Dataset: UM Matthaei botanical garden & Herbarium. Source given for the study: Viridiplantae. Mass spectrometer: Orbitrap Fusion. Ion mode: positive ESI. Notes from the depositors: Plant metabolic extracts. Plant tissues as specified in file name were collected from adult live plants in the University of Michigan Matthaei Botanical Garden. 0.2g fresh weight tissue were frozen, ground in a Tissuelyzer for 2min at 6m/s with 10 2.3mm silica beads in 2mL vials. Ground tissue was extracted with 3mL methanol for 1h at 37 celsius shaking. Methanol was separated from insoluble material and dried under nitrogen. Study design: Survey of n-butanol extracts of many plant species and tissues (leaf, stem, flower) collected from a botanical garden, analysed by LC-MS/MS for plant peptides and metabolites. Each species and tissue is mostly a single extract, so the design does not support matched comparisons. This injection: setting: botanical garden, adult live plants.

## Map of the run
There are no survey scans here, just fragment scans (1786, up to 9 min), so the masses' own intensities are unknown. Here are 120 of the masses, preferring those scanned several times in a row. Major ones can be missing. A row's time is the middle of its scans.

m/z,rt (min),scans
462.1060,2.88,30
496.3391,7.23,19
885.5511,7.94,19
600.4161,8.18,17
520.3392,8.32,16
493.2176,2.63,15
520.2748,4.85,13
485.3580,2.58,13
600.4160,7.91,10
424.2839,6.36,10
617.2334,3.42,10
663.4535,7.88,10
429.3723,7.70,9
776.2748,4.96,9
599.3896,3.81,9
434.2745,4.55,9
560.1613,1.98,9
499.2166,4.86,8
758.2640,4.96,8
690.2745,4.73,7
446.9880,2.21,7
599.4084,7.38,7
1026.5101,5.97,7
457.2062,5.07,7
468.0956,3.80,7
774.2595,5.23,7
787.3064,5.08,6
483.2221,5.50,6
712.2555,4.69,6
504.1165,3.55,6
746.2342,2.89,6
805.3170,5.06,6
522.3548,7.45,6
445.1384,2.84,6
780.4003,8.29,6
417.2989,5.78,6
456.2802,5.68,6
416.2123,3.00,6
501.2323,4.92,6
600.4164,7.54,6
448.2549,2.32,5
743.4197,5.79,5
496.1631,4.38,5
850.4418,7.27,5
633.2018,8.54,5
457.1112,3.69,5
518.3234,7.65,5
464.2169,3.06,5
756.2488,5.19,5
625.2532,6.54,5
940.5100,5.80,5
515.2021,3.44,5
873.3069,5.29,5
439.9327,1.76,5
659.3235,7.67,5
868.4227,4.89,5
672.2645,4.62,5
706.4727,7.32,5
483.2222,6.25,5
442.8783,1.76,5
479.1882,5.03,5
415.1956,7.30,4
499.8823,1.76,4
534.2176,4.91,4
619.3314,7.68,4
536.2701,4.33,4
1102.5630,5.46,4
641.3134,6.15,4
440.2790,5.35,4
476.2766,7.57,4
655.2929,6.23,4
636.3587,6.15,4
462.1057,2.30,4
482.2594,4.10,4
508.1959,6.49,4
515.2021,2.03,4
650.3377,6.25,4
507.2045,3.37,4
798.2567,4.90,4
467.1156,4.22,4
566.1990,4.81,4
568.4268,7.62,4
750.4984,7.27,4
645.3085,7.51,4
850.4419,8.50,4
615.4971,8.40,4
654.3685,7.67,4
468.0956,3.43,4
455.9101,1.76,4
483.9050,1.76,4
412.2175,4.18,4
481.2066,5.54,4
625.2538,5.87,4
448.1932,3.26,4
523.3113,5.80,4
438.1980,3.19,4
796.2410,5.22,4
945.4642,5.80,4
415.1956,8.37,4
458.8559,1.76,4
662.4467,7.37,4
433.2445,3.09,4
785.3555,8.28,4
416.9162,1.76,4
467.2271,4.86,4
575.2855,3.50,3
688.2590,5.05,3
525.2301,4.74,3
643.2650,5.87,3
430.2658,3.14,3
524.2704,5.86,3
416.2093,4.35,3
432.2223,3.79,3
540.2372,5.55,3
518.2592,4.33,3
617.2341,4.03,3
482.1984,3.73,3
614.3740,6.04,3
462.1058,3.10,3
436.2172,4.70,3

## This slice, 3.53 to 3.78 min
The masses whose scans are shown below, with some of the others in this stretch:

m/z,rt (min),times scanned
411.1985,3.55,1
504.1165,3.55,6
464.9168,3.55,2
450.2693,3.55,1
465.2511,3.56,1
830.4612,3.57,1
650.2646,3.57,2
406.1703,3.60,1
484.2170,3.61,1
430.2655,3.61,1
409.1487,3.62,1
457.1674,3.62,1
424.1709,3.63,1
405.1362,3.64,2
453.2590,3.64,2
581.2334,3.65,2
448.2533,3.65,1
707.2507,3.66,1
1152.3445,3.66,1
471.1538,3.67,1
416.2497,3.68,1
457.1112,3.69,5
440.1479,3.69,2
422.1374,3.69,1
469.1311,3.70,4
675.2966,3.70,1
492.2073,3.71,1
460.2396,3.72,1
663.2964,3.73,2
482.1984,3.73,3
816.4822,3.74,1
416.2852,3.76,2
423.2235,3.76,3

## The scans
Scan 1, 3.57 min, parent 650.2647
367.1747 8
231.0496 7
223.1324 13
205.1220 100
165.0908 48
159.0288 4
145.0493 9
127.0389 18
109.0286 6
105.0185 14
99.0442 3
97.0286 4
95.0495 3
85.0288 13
Likely formula C28H40O16 ([M+NH4]+, ion C28H44NO16+).
Peaks: 85.0288 = C4H5O2+; 97.0286 = C5H5O2+; 105.0185 = C3H5O4+; 109.0286 = C6H5O2+; 127.0389 = C6H7O3+; 145.0493 = C6H9O4+; 159.0288 = C6H7O5+; 165.0908 = C10H13O2+; 205.1220 = C13H17O2+; 223.1324 = C13H19O3+; 231.0496 = C9H11O7+; 367.1747 = C19H27O7+

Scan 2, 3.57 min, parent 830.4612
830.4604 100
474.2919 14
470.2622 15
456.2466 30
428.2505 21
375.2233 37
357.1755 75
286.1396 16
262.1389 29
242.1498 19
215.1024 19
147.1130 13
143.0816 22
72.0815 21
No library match. No formula scored well. Small ions: 147.1130 C6H15N2O2+, 143.0816 C6H11N2O2+.

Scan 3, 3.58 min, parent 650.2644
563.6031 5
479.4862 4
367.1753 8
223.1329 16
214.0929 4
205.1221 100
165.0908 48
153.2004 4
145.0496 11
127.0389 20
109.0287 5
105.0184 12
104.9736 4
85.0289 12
Likely formula C28H40O16 ([M+NH4]+, ion C28H44NO16+).
Peaks: 85.0289 = C4H5O2+; 105.0184 = C3H5O4+; 109.0287 = C6H5O2+; 127.0389 = C6H7O3+; 145.0496 = C6H9O4+; 165.0908 = C10H13O2+; 205.1221 = C13H17O2+; 214.0929 = C6H16NO7+; 223.1329 = C13H19O3+; 367.1753 = C19H27O7+

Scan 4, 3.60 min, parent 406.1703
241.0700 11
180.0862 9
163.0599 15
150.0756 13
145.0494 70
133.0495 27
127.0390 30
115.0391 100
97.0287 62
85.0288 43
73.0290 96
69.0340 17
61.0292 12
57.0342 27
Tentatively OC1COC(OCC2OC(Oc3ccccc3)C(O)C(O)C2O)C(O)C1O or a related isomer (C17H24O10, [M+NH4]+).
Peaks: 57.0342 = C3H5O+; 61.0292 = C2H5O2+; 69.0340 = C4H5O+; 73.0290 = C3H5O2+; 85.0288 = C4H5O2+; 97.0287 = C5H5O2+; 115.0391 = C5H7O3+; 127.0390 = C6H7O3+; 133.0495 = C5H9O4+; 145.0494 = C6H9O4+; 150.0756 = C5H12NO4+; 163.0599 = C6H11O5+; 180.0862 = C6H14NO5+; 241.0700 = C11H13O6+

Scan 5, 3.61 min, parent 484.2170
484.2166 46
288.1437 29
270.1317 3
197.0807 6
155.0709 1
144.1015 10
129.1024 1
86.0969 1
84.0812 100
Precursor ion composition C23H34NO10+; no structure assigned.
Peaks: 197.0807 = C10H13O4+; 288.1437 = C13H22NO6+; 484.2166 = precursor

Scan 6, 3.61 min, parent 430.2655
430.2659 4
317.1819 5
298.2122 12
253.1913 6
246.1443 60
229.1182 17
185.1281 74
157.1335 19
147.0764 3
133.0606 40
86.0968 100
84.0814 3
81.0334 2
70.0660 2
Likely formula C19H35N5O6 ([M+H]+, ion C19H36N5O6+).
Peaks: 86.0968 = C5H12N+; 133.0606 = C4H9N2O3+; 157.1335 = C8H17N2O+; 185.1281 = C9H17N2O2+; 229.1182 = C10H17N2O4+; 246.1443 = C10H20N3O4+; 253.1913 = C14H25N2O2+; 298.2122 = C15H28N3O3+; 317.1819 = C13H25N4O5+; 430.2659 = precursor

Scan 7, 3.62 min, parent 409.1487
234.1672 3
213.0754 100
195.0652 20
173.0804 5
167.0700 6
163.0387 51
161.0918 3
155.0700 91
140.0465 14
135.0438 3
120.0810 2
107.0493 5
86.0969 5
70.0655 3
Tentative composition C20H25O9+.
Peaks: 107.0493 = C7H7O+; 140.0465 = C7H8O3+•; 155.0700 = C8H11O3+; 163.0387 = C9H7O3+; 167.0700 = C9H11O3+; 173.0804 = C8H13O4+; 195.0652 = C10H11O4+; 213.0754 = C10H13O5+

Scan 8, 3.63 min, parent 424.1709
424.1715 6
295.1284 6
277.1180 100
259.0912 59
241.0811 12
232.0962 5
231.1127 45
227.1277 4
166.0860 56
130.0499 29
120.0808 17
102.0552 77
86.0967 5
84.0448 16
Likely formula C19H25N3O8 ([M+H]+, ion C19H26N3O8+).
Peaks: 84.0448 = C4H6NO+; 86.0967 = C5H12N+; 102.0552 = C4H8NO2+; 120.0808 = C8H10N+; 130.0499 = C5H8NO3+; 166.0860 = C9H12NO2+; 227.1277 = C12H19O4+; 231.1127 = C13H15N2O2+; 232.0962 = C13H14NO3+; 241.0811 = C10H13N2O5+; 277.1180 = C14H17N2O4+; 295.1284 = C14H19N2O5+; 424.1715 = precursor
Structure candidates for C19H25N3O8 [M+H]+, most likely first: 0.23 Glu-Glu-Phe, NC(CCC(=O)O)C(=O)NC(CCC(=O)O)C(=O)NC(Cc1ccccc1)C(=O)O; 0.06 Glu-Phe-Glu, NC(CCC(=O)O)C(=O)NC(Cc1ccccc1)C(=O)NC(CCC(=O)O)C(=O)O; 0.71 something else

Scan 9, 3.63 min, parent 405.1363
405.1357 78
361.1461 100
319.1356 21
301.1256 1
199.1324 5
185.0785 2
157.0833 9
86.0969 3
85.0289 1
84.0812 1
Likely formula C15H26O11 ([M+Na]+, ion C15H26NaO11+).
Peaks: 157.0833 = C6H14NaO3+; 199.1324 = C11H19O3+; 319.1356 = C12H24NaO8+; 361.1461 = C14H26NaO9+; 405.1357 = precursor

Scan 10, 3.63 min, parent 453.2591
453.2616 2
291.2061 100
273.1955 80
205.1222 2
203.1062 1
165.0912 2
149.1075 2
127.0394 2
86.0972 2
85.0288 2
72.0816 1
Likely formula C23H36N2O7 ([M+H]+, ion C23H37N2O7+).
Peaks: 273.1955 = C17H25N2O+; 291.2061 = C17H27N2O2+; 453.2616 = precursor
Structure candidates for C23H36N2O7 [M+H]+, most likely first: 0.15 CC(CCCCCC(=O)N1CCCC1c1cccnc1)OC1OC(CO)C(O)C(O)C1O (in silico); 0.05 CCCCCC(CC(=O)N1CCCC1c1cccnc1)OC1OC(CO)C(O)C(O)C1O (in silico); 0.80 something else

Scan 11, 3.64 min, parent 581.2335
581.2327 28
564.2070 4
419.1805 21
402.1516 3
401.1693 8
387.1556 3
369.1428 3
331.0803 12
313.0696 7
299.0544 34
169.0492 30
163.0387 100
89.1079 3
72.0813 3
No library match. Candidate ion formulas, none certain: C27H37N2O12+, score 0.76. Under C27H37N2O12+: assigned product ions: 564.2070 C27H34NO12+, 419.1805 C21H27N2O7+, 331.0803 C17H15O7+, 313.0696 C17H13O6+, 299.0544 C16H11O6+, 169.0492 C8H9O4+, 163.0387 C9H7O3+. Mass differences fit C6H10O5 to 419.1805.

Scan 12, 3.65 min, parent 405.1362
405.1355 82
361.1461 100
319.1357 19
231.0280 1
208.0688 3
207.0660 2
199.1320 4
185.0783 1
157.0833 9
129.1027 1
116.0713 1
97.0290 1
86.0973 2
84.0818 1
Likely formula C15H26O11 ([M+Na]+, ion C15H26NaO11+).
Peaks: 157.0833 = C6H14NaO3+; 199.1320 = C11H19O3+; 319.1357 = C12H24NaO8+; 361.1461 = C14H26NaO9+; 405.1355 = precursor

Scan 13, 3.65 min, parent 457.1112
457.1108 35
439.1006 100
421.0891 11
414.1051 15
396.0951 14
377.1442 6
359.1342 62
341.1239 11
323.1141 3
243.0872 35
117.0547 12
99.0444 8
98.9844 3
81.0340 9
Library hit: flavin mononucleotide; C17H21N4O9P; [M+H]+; n1c2c(=O)[nH]c(=O)nc-2n(CC(O)C(O)C(O)COP(=O)(O)O)c2cc(C)c(C)cc12. Stereochemistry is not determined.
Peaks: 81.0340 = C5H5O+; 98.9844 = H4O4P+; 99.0444 = C5H7O2+; 117.0547 = C5H9O3+; 359.1342 = C17H19N4O5+; 396.0951 = C16H19N3O7P+; 414.1051 = C16H21N3O8P+; 439.1006 = C17H20N4O8P+; 457.1108 = precursor

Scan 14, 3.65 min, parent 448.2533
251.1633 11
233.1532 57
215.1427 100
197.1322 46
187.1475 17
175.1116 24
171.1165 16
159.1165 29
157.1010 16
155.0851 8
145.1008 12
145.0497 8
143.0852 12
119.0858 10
Ion formula C21H38NO9+; adduct and structure open.
Peaks: 119.0858 = C9H11+; 143.0852 = C11H11+; 145.0497 = C6H9O4+; 145.1008 = C11H13+; 155.0851 = C12H11+; 157.1010 = C12H13+; 159.1165 = C12H15+; 171.1165 = C13H15+; 175.1116 = C12H15O+; 187.1475 = C14H19+; 197.1322 = C15H17+; 215.1427 = C15H19O+; 233.1532 = C15H21O2+; 251.1633 = C15H23O3+

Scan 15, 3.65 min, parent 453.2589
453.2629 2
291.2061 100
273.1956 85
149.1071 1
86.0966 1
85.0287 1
Likely formula C23H36N2O7 ([M+H]+, ion C23H37N2O7+). Class: Fatty Acyls.
Peaks: 273.1956 = C17H25N2O+; 291.2061 = C17H27N2O2+; 453.2629 = precursor
Structure candidates for C23H36N2O7 [M+H]+, most likely first: 0.15 CC(CCCCCC(=O)N1CCCC1c1cccnc1)OC1OC(CO)C(O)C(O)C1O (in silico); 0.05 CCCCCC(CC(=O)N1CCCC1c1cccnc1)OC1OC(CO)C(O)C(O)C1O (in silico); 0.80 something else

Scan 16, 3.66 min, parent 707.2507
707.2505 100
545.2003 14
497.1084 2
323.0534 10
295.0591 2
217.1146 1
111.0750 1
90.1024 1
Tentatively Clemastanin B, COc1cc(CC2COC(c3ccc(OC4OC(CO)C(O)C(O)C4O)c(OC)c3)C2CO)ccc1OC1OC(CO)C(O)C(O)C1O or a related isomer (C32H44O16, [M+Na]+).
Peaks: 295.0591 = C17H11O5+; 323.0534 = C16H12NaO6+; 545.2003 = C26H34NaO11+; 707.2505 = precursor

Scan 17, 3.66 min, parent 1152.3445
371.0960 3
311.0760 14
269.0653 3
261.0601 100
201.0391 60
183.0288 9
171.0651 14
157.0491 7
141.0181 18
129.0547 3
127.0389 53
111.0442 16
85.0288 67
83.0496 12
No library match. No formula scored well. Small ions: 171.0651 C8H11O4+, 141.0181 C6H5O4+, 127.0389 C6H7O3+, 111.0442 C6H7O2+, 85.0288 C4H5O2+, 83.0496 C5H7O+.

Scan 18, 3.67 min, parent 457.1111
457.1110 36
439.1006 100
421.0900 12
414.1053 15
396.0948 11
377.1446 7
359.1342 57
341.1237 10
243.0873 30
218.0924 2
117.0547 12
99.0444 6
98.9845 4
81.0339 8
[M+H]+ of flavin mononucleotide (C17H21N4O9P); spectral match. [nH]1c(=O)nc2n(CC(O)C(O)C(O)COP(=O)(O)O)c3cc(C)c(C)cc3nc-2c1=O A positional isomer or stereoisomer could give the same spectrum.
Peaks: 81.0339 = C5H5O+; 98.9845 = H4O4P+; 99.0444 = C5H7O2+; 117.0547 = C5H9O3+; 359.1342 = C17H19N4O5+; 377.1446 = C17H21N4O6+; 396.0948 = C16H19N3O7P+; 414.1053 = C16H21N3O8P+; 421.0900 = C17H18N4O7P+; 439.1006 = C17H20N4O8P+; 457.1110 = precursor

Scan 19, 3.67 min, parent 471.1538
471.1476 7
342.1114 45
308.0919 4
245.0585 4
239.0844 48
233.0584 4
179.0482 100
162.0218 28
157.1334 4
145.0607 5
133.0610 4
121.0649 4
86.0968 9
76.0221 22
Likely formula C19H26N4O8S ([M+H]+, ion C19H27N4O8S+).
Peaks: 76.0221 = C2H6NS+; 86.0968 = C5H12N+; 133.0610 = C4H9N2O3+; 145.0607 = C5H9N2O3+; 162.0218 = C5H8NO3S+; 239.0844 = C11H15N2O2S+; 342.1114 = C14H20N3O5S+
Structure candidates for C19H26N4O8S [M+H]+, most likely first: 0.16 NC(CCC(=O)NC(CSC(=O)NCCc1ccc(O)cc1)C(=O)NCC(=O)O)C(=O)O (in silico); 0.84 something else

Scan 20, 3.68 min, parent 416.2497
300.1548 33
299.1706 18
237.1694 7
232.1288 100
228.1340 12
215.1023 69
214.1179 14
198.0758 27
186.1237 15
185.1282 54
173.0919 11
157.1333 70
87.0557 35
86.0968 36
Likely formula C18H33N5O6 ([M+H]+, ion C18H34N5O6+).
Peaks: 86.0968 = C5H12N+; 87.0557 = C3H7N2O+; 157.1333 = C8H17N2O+; 173.0919 = C7H13N2O3+; 185.1282 = C9H17N2O2+; 186.1237 = C8H16N3O2+; 198.0758 = C9H12NO4+; 214.1179 = C9H16N3O3+; 215.1023 = C9H15N2O4+; 228.1340 = C10H18N3O3+; 232.1288 = C9H18N3O4+; 237.1694 = C11H25O5+; 299.1706 = C13H23N4O4+; 300.1548 = C13H22N3O5+
Structure candidates for C18H33N5O6 [M+H]+, most likely first: 0.10 CC(C)CC(NC(=O)C(C)N)C(=O)NC(CC(N)=O)C(=O)NC(C(=O)O)C(C)C (in silico); 0.90 something else

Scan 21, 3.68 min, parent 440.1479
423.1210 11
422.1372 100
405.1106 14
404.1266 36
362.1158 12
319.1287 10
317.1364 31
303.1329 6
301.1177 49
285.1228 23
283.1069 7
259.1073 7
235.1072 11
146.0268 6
Likely formula C19H25N3O7S ([M+H]+, ion C19H26N3O7S+).
Peaks: 146.0268 = C5H8NO2S+; 235.1072 = C12H15N2O3+; 259.1073 = C14H15N2O3+; 283.1069 = C16H15N2O3+; 285.1228 = C16H17N2O3+; 301.1177 = C16H17N2O4+; 317.1364 = C16H19N3O4+•; 319.1287 = C16H19N2O5+; 362.1158 = C17H20N3O4S+; 404.1266 = C19H22N3O5S+; 405.1106 = C19H21N2O6S+; 422.1372 = C19H24N3O6S+; 423.1210 = C19H23N2O7S+

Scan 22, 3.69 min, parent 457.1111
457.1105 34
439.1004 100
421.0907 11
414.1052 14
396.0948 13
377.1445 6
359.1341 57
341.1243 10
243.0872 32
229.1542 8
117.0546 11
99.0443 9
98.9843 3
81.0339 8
[M+H]+, C17H21N4O9P, Cc1cc2nc3c(=O)[nH]c(=O)nc-3n(CC(O)C(O)C(O)COP(=O)(O)O)c2cc1C, flavin mononucleotide [level 2] Regioisomers cannot be ruled out by MS2.
Peaks: 81.0339 = C5H5O+; 98.9843 = H4O4P+; 99.0443 = C5H7O2+; 117.0546 = C5H9O3+; 359.1341 = C17H19N4O5+; 377.1445 = C17H21N4O6+; 396.0948 = C16H19N3O7P+; 414.1052 = C16H21N3O8P+; 421.0907 = C17H18N4O7P+; 439.1004 = C17H20N4O8P+; 457.1105 = precursor

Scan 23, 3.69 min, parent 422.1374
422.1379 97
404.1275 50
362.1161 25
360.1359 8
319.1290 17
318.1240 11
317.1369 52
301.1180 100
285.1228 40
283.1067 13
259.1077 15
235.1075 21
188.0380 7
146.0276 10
Elutes with scan 21, and together they fit one molecule, C19H25N3O7S, as [M+H]+ there and [M+H-H2O]+ here. The ion is then C19H24N3O6S+.
Peaks: 146.0276 = C5H8NO2S+; 188.0380 = C7H10NO3S+; 235.1075 = C12H15N2O3+; 259.1077 = C14H15N2O3+; 283.1067 = C16H15N2O3+; 285.1228 = C16H17N2O3+; 301.1180 = C16H17N2O4+; 317.1369 = C16H19N3O4+•; 318.1240 = C19H16N3O2+; 319.1290 = C16H19N2O5+; 362.1161 = C17H20N3O4S+; 404.1275 = C19H22N3O5S+; 422.1379 = precursor

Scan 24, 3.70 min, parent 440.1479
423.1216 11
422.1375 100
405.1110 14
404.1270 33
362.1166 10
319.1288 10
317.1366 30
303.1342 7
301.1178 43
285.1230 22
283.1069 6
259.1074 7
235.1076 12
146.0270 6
Likely formula C19H25N3O7S ([M+H]+, ion C19H26N3O7S+).
Peaks: 146.0270 = C5H8NO2S+; 235.1076 = C12H15N2O3+; 259.1074 = C14H15N2O3+; 283.1069 = C16H15N2O3+; 285.1230 = C16H17N2O3+; 301.1178 = C16H17N2O4+; 303.1342 = C16H19N2O4+; 317.1366 = C16H19N3O4+•; 319.1288 = C16H19N2O5+; 362.1166 = C17H20N3O4S+; 404.1270 = C19H22N3O5S+; 405.1110 = C19H21N2O6S+; 422.1375 = C19H24N3O6S+; 423.1216 = C19H23N2O7S+

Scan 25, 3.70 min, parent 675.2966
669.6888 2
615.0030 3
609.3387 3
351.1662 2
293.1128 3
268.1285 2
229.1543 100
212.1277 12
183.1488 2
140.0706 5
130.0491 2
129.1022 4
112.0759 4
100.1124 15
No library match. No formula scored well. Small ions: 140.0706 C7H10NO2+, 100.1124 C6H14N+.

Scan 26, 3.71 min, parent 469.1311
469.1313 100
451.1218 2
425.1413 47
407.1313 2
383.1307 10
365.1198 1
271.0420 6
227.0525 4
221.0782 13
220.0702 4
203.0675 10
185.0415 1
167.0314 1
Likely formula C19H26O12 ([M+Na]+, ion C19H26NaO12+).
Peaks: 203.0675 = C10H12NaO3+; 221.0782 = C10H14NaO4+; 227.0525 = C8H12NaO6+; 271.0420 = C9H12NaO8+; 383.1307 = C16H24NaO9+; 407.1313 = C18H24NaO9+; 425.1413 = C18H26NaO10+; 451.1218 = C19H24NaO11+; 469.1313 = precursor

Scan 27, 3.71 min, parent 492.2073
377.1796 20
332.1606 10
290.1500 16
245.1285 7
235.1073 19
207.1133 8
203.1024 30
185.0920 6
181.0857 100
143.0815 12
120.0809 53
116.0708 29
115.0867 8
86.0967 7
Tentative composition C21H34NO12+.
Peaks: 181.0857 = C10H13O3+; 377.1796 = C17H29O9+

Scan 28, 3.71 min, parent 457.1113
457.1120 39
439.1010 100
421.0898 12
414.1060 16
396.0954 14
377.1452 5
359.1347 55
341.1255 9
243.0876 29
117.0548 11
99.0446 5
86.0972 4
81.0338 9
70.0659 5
Formula C17H21N4O9P, ion [M+H]+. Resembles flavin mononucleotide (Cc1cc2nc3c(=O)[nH]c(=O)nc-3n(CC(O)C(O)C(O)COP(=O)(O)O)c2cc1C) but not peak for peak; possibly an isomer.
Peaks: 70.0659 = C4H8N+; 81.0338 = C5H5O+; 99.0446 = C5H7O2+; 117.0548 = C5H9O3+; 243.0876 = C12H11N4O2+; 341.1255 = C15H22N2O5P+; 359.1347 = C17H19N4O5+; 377.1452 = C17H21N4O6+; 396.0954 = C16H19N3O7P+; 414.1060 = C16H21N3O8P+; 421.0898 = C17H18N4O7P+; 439.1010 = C17H20N4O8P+; 457.1120 = precursor

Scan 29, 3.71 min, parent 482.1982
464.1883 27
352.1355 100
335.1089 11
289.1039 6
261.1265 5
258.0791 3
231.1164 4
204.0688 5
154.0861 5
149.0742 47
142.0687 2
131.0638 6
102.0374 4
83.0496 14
Likely formula C19H35N3O7S2 ([M+H]+, ion C19H36N3O7S2+).
Peaks: 83.0496 = C5H7O+; 131.0638 = C5H11N2S+; 149.0742 = C5H13N2OS+; 154.0861 = C8H12NO2+; 204.0688 = C8H14NO3S+; 335.1089 = C13H23N2O4S2+; 352.1355 = C13H26N3O4S2+; 464.1883 = C19H34N3O6S2+

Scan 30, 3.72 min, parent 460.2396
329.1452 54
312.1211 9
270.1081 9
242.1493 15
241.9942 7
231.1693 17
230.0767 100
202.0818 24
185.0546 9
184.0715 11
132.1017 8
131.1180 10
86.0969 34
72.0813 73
Likely formula C19H33N5O8 ([M+H]+, ion C19H34N5O8+).
Peaks: 72.0813 = C4H10N+; 86.0969 = C5H12N+; 131.1180 = C6H15N2O+; 132.1017 = C6H14NO2+; 184.0715 = C7H10N3O3+; 202.0818 = C7H12N3O4+; 230.0767 = C8H12N3O5+; 242.1493 = C11H20N3O3+; 270.1081 = C11H16N3O5+; 329.1452 = C13H21N4O6+
Structure candidates for C19H33N5O8 [M+H]+, most likely first: 0.09 CC(C)CC(NC(=O)C(NC(=O)C(CC(=O)O)NC(=O)C(N)CC(N)=O)C(C)C)C(=O)O (in silico); 0.03 CCC(C)C(NC(=O)C(NC(=O)C(CC(=O)O)NC(=O)C(N)CC(N)=O)C(C)C)C(=O)O (in silico); 0.88 something else

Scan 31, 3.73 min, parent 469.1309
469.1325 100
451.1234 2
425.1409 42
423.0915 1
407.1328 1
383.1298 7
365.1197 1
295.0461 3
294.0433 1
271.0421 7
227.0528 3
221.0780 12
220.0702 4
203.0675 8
Likely formula C19H26O12 ([M+Na]+, ion C19H26NaO12+).
Peaks: 203.0675 = C10H12NaO3+; 221.0780 = C10H14NaO4+; 227.0528 = C8H12NaO6+; 271.0421 = C9H12NaO8+; 425.1409 = C18H26NaO10+; 469.1325 = precursor

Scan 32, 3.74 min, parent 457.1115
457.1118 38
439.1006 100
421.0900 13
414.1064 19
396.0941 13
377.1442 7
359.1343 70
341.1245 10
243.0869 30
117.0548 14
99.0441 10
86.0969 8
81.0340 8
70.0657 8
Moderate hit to flavin mononucleotide, Cc1cc2nc3c(=O)[nH]c(=O)nc-3n(CC(O)C(O)C(O)COP(=O)(O)O)c2cc1C; C17H21N4O9P as [M+H]+. The formula is firmer than the structure.
Peaks: 70.0657 = C4H8N+; 81.0340 = C5H5O+; 99.0441 = C5H7O2+; 117.0548 = C5H9O3+; 359.1343 = C17H19N4O5+; 414.1064 = C16H21N3O8P+; 421.0900 = C17H18N4O7P+; 439.1006 = C17H20N4O8P+; 457.1118 = precursor

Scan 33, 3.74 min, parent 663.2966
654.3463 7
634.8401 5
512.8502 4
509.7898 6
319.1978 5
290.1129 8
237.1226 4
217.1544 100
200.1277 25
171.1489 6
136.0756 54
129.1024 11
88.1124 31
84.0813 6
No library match. No formula scored well. Small ions: 171.1489 C9H19N2O+, 136.0756 C8H10NO+, 129.1024 C6H13N2O+, 88.1124 C5H14N+.

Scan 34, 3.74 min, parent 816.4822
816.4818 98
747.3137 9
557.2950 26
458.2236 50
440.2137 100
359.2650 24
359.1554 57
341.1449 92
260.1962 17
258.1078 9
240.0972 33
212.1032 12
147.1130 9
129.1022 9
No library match. No formula scored well. Small ions: 147.1130 C6H15N2O2+, 129.1022 C6H13N2O+.

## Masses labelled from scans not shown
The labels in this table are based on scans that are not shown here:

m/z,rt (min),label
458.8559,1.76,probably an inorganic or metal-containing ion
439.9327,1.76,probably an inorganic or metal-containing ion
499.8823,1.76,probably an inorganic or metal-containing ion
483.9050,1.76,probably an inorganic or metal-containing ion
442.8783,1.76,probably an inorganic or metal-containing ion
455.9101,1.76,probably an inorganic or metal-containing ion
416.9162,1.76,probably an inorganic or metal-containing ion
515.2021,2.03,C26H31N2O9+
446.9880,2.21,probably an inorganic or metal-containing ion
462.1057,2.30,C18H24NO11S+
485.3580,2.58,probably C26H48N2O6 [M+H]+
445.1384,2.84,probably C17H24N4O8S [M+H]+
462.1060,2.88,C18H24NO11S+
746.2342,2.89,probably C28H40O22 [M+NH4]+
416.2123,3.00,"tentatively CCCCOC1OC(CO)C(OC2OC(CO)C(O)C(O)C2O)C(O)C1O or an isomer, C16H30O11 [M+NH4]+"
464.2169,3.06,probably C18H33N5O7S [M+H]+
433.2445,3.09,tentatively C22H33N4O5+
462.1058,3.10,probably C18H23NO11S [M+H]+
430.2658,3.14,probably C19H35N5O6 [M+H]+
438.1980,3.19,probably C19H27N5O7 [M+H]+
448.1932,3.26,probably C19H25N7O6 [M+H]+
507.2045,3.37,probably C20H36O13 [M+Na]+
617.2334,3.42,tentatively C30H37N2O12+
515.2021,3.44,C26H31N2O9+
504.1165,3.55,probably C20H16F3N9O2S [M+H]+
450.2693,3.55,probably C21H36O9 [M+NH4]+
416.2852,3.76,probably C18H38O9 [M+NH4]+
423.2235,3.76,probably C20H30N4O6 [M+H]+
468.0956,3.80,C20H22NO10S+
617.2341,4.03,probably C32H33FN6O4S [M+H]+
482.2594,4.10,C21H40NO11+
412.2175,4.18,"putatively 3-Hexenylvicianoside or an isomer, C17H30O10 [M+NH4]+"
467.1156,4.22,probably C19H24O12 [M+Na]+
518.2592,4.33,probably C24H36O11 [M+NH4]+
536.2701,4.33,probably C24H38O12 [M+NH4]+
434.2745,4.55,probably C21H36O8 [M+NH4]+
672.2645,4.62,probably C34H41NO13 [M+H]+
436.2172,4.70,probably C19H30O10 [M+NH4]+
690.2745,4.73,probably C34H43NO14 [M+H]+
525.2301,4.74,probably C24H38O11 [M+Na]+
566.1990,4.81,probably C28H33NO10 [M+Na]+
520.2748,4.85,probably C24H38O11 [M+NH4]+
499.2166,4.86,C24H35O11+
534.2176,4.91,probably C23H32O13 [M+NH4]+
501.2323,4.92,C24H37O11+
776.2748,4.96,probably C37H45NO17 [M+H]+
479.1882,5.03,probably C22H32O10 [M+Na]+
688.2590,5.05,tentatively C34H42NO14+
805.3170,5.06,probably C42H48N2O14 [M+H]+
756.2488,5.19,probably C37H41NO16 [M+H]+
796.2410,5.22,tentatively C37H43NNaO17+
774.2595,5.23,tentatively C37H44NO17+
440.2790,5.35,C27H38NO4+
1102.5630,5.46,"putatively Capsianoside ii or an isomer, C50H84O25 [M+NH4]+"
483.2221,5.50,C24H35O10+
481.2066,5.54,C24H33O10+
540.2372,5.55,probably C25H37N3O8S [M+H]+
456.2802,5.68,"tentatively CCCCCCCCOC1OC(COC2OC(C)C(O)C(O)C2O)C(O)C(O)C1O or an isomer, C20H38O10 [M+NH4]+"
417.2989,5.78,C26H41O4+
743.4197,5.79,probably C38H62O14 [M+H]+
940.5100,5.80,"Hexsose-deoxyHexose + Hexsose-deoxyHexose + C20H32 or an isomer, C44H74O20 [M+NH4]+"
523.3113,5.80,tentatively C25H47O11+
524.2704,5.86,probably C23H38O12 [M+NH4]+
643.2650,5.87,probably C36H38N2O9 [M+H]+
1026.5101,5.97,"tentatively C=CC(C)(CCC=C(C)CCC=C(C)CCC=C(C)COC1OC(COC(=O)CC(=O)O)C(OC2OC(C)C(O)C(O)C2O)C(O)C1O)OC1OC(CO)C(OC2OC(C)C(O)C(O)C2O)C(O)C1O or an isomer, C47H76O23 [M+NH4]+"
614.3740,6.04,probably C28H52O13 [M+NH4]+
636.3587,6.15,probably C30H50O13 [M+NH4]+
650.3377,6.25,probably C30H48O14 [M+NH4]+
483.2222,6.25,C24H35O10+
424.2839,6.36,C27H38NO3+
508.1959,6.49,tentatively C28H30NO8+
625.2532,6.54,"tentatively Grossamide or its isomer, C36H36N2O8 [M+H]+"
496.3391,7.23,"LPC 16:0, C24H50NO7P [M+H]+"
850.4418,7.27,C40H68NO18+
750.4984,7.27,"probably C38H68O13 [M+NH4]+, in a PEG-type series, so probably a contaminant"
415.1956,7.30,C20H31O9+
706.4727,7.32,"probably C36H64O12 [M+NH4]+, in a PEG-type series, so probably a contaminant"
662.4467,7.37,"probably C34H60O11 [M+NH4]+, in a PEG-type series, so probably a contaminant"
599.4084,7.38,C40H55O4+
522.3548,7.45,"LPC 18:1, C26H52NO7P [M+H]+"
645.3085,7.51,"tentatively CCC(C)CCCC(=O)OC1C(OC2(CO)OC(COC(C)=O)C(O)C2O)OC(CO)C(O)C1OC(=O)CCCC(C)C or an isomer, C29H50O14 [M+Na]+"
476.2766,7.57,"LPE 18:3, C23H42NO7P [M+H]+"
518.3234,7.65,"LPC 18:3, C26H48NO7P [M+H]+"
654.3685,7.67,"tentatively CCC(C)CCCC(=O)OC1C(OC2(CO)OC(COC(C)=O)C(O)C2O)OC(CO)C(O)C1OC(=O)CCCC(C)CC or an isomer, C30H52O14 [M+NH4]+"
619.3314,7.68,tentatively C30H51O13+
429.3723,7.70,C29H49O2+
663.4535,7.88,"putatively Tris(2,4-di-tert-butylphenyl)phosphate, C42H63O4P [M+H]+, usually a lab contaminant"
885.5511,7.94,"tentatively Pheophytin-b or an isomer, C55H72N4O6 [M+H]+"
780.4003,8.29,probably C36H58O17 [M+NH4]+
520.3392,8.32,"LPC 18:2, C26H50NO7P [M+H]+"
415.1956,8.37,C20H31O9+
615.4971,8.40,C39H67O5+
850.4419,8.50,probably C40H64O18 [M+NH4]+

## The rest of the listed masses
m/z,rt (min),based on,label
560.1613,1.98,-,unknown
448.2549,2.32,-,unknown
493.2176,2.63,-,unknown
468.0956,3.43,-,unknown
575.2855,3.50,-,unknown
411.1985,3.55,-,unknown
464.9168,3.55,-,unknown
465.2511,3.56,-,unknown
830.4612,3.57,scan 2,unknown
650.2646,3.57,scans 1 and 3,probably C28H40O16 [M+NH4]+
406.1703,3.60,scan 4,"tentatively OC1COC(OCC2OC(Oc3ccccc3)C(O)C(O)C2O)C(O)C1O or an isomer, C17H24O10 [M+NH4]+"
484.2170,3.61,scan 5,C23H34NO10+
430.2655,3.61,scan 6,probably C19H35N5O6 [M+H]+
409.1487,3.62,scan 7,tentatively C20H25O9+
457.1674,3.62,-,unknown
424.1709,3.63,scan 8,probably C19H25N3O8 [M+H]+
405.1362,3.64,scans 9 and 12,probably C15H26O11 [M+Na]+
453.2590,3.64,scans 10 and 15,probably C23H36N2O7 [M+H]+
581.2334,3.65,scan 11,unknown
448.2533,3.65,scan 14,C21H38NO9+
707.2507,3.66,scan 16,"tentatively Clemastanin B or an isomer, C32H44O16 [M+Na]+"
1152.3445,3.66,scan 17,unknown
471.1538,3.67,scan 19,probably C19H26N4O8S [M+H]+
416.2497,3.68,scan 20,probably C18H33N5O6 [M+H]+
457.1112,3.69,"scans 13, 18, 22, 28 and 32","putatively flavin mononucleotide, C17H21N4O9P [M+H]+"
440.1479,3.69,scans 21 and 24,probably C19H25N3O7S [M+H]+
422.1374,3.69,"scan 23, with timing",probably [M+H-H2O]+ of the molecule that gives 440.1479 (C19H25N3O7S)
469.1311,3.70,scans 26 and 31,probably C19H26O12 [M+Na]+
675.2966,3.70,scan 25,unknown
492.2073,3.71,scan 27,tentatively C21H34NO12+
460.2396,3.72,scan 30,probably C19H33N5O8 [M+H]+
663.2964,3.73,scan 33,unknown
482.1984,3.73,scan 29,probably C19H35N3O7S2 [M+H]+
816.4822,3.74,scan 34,unknown
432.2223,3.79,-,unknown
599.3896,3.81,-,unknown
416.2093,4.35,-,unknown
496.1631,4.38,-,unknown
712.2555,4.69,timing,probably [M+Na]+ of the molecule that gives 690.2745 (C34H43NO14)
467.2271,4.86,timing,probably [M+H-2H2O]+ of the molecule that gives 520.2748 (C24H38O11)
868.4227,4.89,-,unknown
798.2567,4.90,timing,probably [M+Na]+ of the molecule that gives 776.2748 (C37H45NO17)
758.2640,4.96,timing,probably [M+H-H2O]+ of the molecule that gives 776.2748 (C37H45NO17)
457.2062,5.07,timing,probably [M+H]+ of the molecule that gives 479.1882 (C22H32O10)
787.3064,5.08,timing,probably [M+H-H2O]+ of the molecule that gives 805.3170 (C42H48N2O14)
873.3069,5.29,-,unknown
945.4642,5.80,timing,probably [M+Na]+ of the molecule that gives 940.5100 (C44H74O20)
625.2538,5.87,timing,probably [M+H-H2O]+ of the molecule that gives 643.2650 (C36H38N2O9)
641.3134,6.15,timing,probably [M+Na]+ of the molecule that gives 636.3587 (C30H50O13)
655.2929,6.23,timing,probably [M+Na]+ of the molecule that gives 650.3377 (C30H48O14)
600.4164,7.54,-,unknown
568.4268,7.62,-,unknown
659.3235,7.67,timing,probably [M+Na]+ of the molecule that gives 654.3685 (C30H52O14)
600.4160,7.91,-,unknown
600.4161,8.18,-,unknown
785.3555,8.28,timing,probably [M+Na]+ of the molecule that gives 780.4003 (C36H58O17)
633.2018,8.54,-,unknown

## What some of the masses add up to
- At 3.69 min, 2 masses probably come from one molecule, C19H25N3O7S: 440.1479 [M+H]+ and 422.1374 [M+H-H2O]+.
- At 4.73 min, 2 masses probably come from one molecule, C34H43NO14: 690.2745 [M+H]+ and 712.2555 [M+Na]+.
- At 4.85 min, 2 masses probably come from one molecule, C24H38O11: 520.2748 [M+NH4]+ and 467.2271 [M+H-2H2O]+.
- At 4.96 min, 3 masses probably come from one molecule, C37H45NO17: 776.2748 [M+H]+, 798.2567 [M+Na]+ and 758.2640 [M+H-H2O]+.
- At 5.03 min, 2 masses probably come from one molecule, C22H32O10: 479.1882 [M+Na]+ and 457.2062 [M+H]+.
- At 5.06 min, 2 masses probably come from one molecule, C42H48N2O14: 805.3170 [M+H]+ and 787.3064 [M+H-H2O]+.
- At 5.80 min, 2 masses probably come from one molecule, Hexsose-deoxyHexose + Hexsose-deoxyHexose + C20H32 or an isomer (C44H74O20): 940.5100 [M+NH4]+ and 945.4642 [M+Na]+.
- At 5.87 min, 2 masses probably come from one molecule, C36H38N2O9: 643.2650 [M+H]+ and 625.2538 [M+H-H2O]+.
- At 6.15 min, 2 masses probably come from one molecule, C30H50O13: 636.3587 [M+NH4]+ and 641.3134 [M+Na]+.
- At 6.25 min, 2 masses probably come from one molecule, C30H48O14: 650.3377 [M+NH4]+ and 655.2929 [M+Na]+.
- At 7.67 min, 2 masses probably come from one molecule, tentatively CCC(C)CCCC(=O)OC1C(OC2(CO)OC(COC(C)=O)C(O)C2O)OC(CO)C(O)C1OC(=O)CCCC(C)CC or an isomer (C30H52O14): 654.3685 [M+NH4]+ and 659.3235 [M+Na]+.
- At 8.29 min, 2 masses probably come from one molecule, C36H58O17: 780.4003 [M+NH4]+ and 785.3555 [M+Na]+.